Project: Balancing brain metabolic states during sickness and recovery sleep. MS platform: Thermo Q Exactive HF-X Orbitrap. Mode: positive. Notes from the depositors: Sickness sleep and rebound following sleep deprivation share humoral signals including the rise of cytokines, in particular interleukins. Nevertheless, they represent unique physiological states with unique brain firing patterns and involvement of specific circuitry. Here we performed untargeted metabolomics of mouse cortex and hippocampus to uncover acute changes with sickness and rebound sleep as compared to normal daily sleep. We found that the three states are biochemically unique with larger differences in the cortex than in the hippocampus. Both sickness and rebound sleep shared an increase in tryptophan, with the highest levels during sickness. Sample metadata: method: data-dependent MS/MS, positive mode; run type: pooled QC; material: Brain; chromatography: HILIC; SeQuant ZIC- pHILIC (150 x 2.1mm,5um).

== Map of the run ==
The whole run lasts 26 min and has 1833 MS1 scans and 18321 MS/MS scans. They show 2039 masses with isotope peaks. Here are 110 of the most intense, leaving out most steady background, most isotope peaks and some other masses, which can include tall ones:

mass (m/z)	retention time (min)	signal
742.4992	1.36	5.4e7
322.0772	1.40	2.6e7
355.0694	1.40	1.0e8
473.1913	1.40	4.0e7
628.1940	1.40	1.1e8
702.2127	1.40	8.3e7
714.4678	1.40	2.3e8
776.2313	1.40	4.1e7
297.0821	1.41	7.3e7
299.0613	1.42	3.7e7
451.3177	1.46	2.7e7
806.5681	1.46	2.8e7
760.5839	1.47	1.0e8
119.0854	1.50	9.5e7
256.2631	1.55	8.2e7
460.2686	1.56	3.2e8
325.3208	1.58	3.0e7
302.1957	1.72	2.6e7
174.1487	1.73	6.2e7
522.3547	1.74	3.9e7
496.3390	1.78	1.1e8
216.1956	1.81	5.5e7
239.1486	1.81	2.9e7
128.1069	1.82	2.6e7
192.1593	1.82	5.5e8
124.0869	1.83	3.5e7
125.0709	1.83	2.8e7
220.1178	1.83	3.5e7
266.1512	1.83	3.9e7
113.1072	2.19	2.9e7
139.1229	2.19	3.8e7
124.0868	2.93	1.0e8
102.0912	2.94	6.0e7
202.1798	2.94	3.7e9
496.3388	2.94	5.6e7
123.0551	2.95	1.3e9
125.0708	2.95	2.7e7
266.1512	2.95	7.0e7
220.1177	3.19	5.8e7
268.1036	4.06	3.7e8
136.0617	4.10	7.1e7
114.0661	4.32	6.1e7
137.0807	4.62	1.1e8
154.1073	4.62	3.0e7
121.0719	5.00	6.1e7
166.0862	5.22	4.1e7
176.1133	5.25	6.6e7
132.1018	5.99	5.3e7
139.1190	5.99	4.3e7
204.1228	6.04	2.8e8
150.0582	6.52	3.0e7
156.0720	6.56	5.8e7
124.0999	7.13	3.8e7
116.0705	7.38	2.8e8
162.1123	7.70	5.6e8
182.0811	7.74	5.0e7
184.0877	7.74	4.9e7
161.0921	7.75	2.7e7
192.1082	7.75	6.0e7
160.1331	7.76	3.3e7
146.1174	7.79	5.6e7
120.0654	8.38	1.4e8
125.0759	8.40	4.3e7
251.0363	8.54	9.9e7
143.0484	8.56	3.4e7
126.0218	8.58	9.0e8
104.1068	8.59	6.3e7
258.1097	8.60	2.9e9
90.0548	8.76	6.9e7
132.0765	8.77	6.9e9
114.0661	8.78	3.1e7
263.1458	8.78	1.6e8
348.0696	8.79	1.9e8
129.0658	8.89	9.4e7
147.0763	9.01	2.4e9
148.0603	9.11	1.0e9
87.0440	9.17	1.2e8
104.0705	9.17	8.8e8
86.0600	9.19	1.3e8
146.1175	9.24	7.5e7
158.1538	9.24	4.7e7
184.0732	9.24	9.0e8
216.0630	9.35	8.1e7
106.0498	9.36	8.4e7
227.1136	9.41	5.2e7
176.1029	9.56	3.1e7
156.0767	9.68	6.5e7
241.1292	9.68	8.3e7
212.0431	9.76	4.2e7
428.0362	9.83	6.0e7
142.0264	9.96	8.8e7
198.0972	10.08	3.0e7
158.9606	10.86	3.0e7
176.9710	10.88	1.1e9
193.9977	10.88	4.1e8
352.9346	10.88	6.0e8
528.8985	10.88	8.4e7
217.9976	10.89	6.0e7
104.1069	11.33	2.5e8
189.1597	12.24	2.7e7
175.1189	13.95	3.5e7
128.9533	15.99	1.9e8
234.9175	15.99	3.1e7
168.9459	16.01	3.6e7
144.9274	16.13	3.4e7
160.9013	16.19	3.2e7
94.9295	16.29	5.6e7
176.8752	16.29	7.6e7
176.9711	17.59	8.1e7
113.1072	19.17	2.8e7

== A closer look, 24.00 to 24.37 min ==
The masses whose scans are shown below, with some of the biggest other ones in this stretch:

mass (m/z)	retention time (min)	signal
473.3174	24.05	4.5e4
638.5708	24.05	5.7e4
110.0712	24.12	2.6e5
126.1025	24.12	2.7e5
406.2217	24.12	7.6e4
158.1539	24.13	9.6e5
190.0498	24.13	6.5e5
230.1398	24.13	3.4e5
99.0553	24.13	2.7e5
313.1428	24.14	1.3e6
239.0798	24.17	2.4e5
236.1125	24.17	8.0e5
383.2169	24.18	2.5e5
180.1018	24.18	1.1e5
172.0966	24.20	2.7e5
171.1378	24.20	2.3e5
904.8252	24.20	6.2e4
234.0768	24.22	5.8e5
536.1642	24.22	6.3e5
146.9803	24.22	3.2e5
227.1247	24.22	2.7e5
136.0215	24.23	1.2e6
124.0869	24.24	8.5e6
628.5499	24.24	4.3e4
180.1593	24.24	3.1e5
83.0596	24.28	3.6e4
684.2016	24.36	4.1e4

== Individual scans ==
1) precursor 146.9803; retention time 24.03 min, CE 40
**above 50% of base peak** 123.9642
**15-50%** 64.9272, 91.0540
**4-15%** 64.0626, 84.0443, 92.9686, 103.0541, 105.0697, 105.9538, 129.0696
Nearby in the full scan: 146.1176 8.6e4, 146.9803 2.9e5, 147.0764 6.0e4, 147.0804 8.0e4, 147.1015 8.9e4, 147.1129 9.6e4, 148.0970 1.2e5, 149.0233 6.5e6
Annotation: Likely inorganic or metal-containing ion. This scan alone may not settle the call. The spectrum may be mixed.

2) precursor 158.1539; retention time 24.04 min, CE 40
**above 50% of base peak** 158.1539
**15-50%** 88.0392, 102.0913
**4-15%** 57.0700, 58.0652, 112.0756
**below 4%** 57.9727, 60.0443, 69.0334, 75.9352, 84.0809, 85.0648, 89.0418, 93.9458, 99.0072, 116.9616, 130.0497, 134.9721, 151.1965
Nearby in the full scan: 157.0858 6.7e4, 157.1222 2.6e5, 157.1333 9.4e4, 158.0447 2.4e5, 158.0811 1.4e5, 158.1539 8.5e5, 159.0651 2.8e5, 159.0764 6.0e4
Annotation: Best ion formula, uncertain: C9H20NO+.
Annotated peaks:
  57.0700: C4H9+
  58.0652: C3H8N+
  60.0443: C2H6NO+ (C7H14 lost)
  69.0334: C4H5O+
  84.0809: C5H10N+ (C4H10O lost)
  85.0648: C5H9O+ (C4H11N lost)
  102.0913: C5H12NO+ (C4H8 lost)
  158.1539: C9H20NO+ precursor

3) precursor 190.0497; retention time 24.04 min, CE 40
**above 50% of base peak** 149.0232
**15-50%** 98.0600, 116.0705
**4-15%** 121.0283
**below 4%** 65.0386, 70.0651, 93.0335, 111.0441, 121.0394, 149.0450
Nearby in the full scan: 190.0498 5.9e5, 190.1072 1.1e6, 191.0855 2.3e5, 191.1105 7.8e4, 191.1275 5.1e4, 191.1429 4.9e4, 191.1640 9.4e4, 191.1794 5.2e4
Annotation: Best ion formula, uncertain: C10H8NO3+. The spectrum may be mixed.
Annotated peaks:
  121.0283: C7H5O2+ (C3H3NO lost)
  149.0232: C8H5O3+ (C2H3N lost)

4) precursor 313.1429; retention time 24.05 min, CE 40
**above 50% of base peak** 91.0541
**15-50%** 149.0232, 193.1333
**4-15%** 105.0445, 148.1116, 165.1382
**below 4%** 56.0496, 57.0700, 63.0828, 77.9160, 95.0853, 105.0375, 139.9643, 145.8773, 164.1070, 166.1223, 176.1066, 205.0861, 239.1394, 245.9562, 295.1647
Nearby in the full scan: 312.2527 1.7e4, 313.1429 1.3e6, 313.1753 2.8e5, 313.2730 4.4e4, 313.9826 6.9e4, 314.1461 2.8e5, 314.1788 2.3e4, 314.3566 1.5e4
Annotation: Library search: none. No formula scored well. Low-mass fragments fit 148.1116 C10H14N+, 105.0445 C6H5N2+, 91.0541 C7H7+. Commonly read as 91.0541 (benzyl or tropylium), though other structures fit.

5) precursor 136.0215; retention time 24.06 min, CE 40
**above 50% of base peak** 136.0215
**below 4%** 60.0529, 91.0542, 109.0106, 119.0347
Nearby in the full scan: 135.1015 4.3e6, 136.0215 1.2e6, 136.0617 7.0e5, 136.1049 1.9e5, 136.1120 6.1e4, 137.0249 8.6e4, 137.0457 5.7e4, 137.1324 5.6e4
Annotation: Ion formula C7H6NS+; adduct and structure open.

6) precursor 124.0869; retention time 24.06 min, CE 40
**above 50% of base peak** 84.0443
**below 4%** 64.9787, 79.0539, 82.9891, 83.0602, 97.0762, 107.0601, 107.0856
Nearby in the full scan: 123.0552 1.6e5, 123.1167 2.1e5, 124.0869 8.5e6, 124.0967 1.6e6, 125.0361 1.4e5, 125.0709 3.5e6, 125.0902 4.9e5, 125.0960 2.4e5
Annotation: Best ion formula, uncertain: C6H10N3+. Much of the strong signal is not assigned to this ion.

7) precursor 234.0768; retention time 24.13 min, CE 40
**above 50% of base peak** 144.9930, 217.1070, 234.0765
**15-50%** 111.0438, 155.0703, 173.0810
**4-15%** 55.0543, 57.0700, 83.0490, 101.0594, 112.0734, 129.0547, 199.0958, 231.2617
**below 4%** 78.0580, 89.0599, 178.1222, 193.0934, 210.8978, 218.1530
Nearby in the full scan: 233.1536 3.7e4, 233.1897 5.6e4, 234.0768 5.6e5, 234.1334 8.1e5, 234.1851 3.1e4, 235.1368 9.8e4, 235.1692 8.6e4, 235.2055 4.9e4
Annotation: Best ion formula, uncertain: C7H17NNaO4S+. The spectrum may be mixed.

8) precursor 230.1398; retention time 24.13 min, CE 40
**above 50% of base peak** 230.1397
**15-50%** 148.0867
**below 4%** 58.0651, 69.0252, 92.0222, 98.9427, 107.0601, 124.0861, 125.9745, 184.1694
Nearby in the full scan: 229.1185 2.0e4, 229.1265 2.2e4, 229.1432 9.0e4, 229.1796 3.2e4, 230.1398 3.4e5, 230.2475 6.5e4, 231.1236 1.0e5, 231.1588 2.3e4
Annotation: Best ion formula, uncertain: C12H16N5+.
Annotated peaks:
  58.0651: C3H8N+
  107.0601: C6H7N2+
  124.0861: C6H10N3+
  148.0867: C8H10N3+ (C4H6N2 lost)
  230.1397: C12H16N5+ precursor

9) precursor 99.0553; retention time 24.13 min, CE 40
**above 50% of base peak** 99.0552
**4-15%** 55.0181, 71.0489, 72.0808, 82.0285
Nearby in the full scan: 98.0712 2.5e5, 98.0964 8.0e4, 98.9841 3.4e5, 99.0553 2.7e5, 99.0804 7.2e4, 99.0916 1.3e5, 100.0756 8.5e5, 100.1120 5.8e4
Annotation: Ion formula C4H7N2O+; adduct and structure open. The spectrum may be mixed.

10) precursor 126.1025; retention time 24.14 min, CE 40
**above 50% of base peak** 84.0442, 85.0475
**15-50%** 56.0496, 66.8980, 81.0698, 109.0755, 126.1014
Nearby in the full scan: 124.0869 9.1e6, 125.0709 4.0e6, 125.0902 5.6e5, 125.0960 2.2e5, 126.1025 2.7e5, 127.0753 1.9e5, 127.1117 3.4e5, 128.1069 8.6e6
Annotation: Ion C6H12N3+, likely [M+H]+ of C6H11N3; structure open. The spectrum may be mixed.

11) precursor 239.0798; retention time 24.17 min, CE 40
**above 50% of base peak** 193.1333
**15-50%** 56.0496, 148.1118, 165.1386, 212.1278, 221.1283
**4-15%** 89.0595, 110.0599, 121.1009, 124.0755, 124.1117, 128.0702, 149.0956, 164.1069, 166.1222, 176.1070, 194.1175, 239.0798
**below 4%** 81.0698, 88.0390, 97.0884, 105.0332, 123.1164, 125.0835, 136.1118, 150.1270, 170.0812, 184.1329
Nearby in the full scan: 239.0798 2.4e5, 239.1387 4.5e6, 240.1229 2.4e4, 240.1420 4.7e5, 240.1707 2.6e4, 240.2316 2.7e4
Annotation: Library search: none. No formula scored well. Low-mass fragments fit 110.0599 C6H8NO+, 89.0595 C4H9O2+, 56.0496 C3H6N+. The spectrum may be mixed.

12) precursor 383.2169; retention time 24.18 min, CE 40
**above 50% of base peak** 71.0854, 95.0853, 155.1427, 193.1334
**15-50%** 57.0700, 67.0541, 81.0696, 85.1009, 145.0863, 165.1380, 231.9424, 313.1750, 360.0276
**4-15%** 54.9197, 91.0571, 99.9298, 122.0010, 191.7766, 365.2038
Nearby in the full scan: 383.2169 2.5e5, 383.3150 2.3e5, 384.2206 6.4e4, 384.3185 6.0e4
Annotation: Level 4: C19H30N2O6 | [M+H]+.
Annotated peaks:
  57.0700: C4H9+
  67.0541: C5H7+
  71.0854: C5H11+
  81.0696: C6H9+
  85.1009: C6H13+
  95.0853: C7H11+
  145.0863: C7H13O3+
  155.1427: C10H19O+
  165.1380: C10H17N2+
  193.1334: C11H17N2O+
  313.1750: C15H25N2O5+ (C4H6O lost)

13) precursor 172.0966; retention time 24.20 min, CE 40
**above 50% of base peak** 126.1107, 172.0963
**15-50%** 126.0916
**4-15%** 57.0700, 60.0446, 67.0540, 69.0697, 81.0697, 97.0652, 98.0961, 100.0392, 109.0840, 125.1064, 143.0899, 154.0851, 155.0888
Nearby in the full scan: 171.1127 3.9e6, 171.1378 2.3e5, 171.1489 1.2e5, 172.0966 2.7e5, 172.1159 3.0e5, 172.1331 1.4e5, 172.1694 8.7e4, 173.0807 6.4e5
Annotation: Ion formula C8H14NO3+; adduct and structure open. The spectrum may be mixed.

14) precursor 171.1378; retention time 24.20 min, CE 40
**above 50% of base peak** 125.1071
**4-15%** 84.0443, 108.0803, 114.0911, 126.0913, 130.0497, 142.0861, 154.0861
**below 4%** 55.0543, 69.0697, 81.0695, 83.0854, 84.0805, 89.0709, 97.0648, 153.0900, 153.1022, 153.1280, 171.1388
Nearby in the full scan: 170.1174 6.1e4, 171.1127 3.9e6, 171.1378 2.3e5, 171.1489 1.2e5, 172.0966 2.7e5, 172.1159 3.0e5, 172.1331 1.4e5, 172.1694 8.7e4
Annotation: Best ion formula, uncertain: C10H19O2+. The spectrum may be mixed.

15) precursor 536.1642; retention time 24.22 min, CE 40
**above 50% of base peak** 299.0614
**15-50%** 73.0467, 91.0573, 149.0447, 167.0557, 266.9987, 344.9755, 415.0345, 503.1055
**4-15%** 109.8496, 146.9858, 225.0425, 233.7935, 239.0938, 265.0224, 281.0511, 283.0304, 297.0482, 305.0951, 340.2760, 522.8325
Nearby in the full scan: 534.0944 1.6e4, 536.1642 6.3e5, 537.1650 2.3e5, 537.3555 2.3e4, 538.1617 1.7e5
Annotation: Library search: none. No formula scored well. Low-mass fragments fit 167.0557 C6H7N4O2+, 149.0447 C5H9O5+.

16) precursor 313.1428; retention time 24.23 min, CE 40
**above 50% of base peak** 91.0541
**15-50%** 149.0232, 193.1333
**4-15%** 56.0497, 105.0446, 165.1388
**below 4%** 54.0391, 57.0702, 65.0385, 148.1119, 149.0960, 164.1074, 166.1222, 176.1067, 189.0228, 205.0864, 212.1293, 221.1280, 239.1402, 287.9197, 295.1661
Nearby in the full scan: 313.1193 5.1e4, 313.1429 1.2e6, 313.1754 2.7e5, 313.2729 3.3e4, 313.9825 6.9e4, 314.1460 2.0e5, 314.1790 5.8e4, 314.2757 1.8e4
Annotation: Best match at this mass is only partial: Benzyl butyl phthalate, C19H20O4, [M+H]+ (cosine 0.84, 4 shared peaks). No formula scored well. Low-mass fragments fit 165.1388 C10H17N2+, 105.0446 C6H5N2+, 91.0541 C7H7+. Commonly read as 91.0541 (benzyl or tropylium), though other structures fit.

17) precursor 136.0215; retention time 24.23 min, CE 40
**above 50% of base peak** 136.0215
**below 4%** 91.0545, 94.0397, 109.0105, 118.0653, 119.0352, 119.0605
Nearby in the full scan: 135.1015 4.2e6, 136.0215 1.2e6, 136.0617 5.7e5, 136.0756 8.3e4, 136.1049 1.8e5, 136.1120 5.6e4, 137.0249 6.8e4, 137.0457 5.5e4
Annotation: Best ion formula, uncertain: C7H6NS+.

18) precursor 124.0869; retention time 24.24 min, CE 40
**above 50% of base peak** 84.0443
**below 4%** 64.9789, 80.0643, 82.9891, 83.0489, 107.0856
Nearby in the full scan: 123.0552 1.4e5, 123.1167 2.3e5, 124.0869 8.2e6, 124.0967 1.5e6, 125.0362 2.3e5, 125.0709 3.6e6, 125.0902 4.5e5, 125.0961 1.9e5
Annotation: Best ion formula, uncertain: C6H10N3+. Much of the strong signal is not assigned to this ion.

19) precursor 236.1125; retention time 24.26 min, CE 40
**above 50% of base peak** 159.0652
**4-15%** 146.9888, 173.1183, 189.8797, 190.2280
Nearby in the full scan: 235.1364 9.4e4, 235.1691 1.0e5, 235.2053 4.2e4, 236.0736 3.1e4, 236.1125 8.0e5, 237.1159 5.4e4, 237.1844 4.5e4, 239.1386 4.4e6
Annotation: Tentatively triacetin, CC(=O)OCC(COC(C)=O)OC(C)=O or a related isomer (C9H14O6, [M+NH4]+).
Candidates for C9H14O6 [M+NH4]+, with the chance of each:
  triacetin, CC(=O)OCC(COC(C)=O)OC(C)=O, p=0.41
  other, p=0.59
Annotated peaks:
  159.0652: C7H11O4+ (C2H7NO2 lost)

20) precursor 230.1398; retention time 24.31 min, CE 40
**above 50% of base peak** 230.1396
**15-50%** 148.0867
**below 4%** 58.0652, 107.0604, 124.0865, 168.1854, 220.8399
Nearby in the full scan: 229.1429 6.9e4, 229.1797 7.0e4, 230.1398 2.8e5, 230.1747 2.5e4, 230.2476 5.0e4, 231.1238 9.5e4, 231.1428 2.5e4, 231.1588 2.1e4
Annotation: Ion formula C12H16N5+; adduct and structure open.
Annotated peaks:
  58.0652: C3H8N+
  107.0604: C6H7N2+
  124.0865: C6H10N3+
  148.0867: C8H10N3+ (C4H6N2 lost)
  230.1396: C12H16N5+ precursor

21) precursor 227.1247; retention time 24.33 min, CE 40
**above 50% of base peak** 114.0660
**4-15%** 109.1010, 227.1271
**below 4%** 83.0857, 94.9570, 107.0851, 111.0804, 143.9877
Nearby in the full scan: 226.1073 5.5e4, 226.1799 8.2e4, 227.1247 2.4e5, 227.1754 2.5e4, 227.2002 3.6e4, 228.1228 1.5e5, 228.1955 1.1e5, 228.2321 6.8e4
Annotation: Possibly a dimer of the ion at 114.0660. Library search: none. Ranked ion formulas (unconfirmed): C8H15N6O2+ 0.28. Low-mass fragments fit 114.0660 C4H8N3O+.

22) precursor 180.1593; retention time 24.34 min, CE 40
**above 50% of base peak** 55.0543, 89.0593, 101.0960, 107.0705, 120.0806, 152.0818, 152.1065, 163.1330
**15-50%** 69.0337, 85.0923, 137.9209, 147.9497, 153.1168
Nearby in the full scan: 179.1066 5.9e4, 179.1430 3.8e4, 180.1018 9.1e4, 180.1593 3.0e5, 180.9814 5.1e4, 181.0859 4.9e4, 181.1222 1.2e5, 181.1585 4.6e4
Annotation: Ion formula C8H22NO3+; adduct and structure open.
Annotated peaks:
  55.0543: C4H7+
  69.0337: C4H5O+
  89.0593: C4H9O2+
  101.0960: C6H13O+
  107.0705: C4H11O3+ (C4H11N lost)
  163.1330: C8H19O3+ (NH3 lost)

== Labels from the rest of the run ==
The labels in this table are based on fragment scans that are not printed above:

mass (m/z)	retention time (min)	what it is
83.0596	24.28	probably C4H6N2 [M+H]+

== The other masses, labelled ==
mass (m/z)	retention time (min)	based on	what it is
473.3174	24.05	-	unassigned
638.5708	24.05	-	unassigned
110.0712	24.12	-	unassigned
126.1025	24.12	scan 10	probably C6H11N3 [M+H]+ (the spectrum may be mixed)
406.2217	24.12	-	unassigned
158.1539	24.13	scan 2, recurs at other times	tentatively C9H20NO+ (perhaps background, or a peak's tail)
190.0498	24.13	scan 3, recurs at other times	tentatively C10H8NO3+ (the spectrum may be mixed) (perhaps background, or a peak's tail)
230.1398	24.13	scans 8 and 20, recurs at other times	tentatively C12H16N5+ (perhaps background, or a peak's tail)
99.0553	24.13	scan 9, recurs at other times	probably C4H7N2O+ (the spectrum may be mixed) (perhaps background, or a peak's tail)
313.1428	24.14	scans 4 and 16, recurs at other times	unassigned (perhaps background, or a peak's tail)
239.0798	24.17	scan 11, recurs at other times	unassigned (perhaps background, or a peak's tail)
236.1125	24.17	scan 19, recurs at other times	tentatively triacetin or an isomer, C9H14O6 [M+NH4]+ (perhaps background, or a peak's tail)
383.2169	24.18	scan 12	probably C19H30N2O6 [M+H]+
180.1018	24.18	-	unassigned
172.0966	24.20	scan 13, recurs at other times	probably C8H14NO3+ (the spectrum may be mixed) (perhaps background, or a peak's tail)
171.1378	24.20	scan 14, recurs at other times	tentatively C10H19O2+ (the spectrum may be mixed) (perhaps background, or a peak's tail)
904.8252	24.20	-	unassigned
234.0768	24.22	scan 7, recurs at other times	tentatively C7H17NNaO4S+ (the spectrum may be mixed) (perhaps background, or a peak's tail)
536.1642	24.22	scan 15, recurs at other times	unassigned (perhaps background, or a peak's tail)
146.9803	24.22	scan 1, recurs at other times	probably an inorganic or metal-containing ion (perhaps background, or a peak's tail)
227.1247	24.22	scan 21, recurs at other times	unassigned (perhaps background, or a peak's tail)
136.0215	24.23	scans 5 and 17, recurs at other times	probably C7H6NS+ (perhaps background, or a peak's tail)
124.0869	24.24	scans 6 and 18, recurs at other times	tentatively C6H10N3+ (the spectrum may be mixed) (perhaps background, or a peak's tail)
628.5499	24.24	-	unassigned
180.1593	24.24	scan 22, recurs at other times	C8H22NO3+ (perhaps background, or a peak's tail)
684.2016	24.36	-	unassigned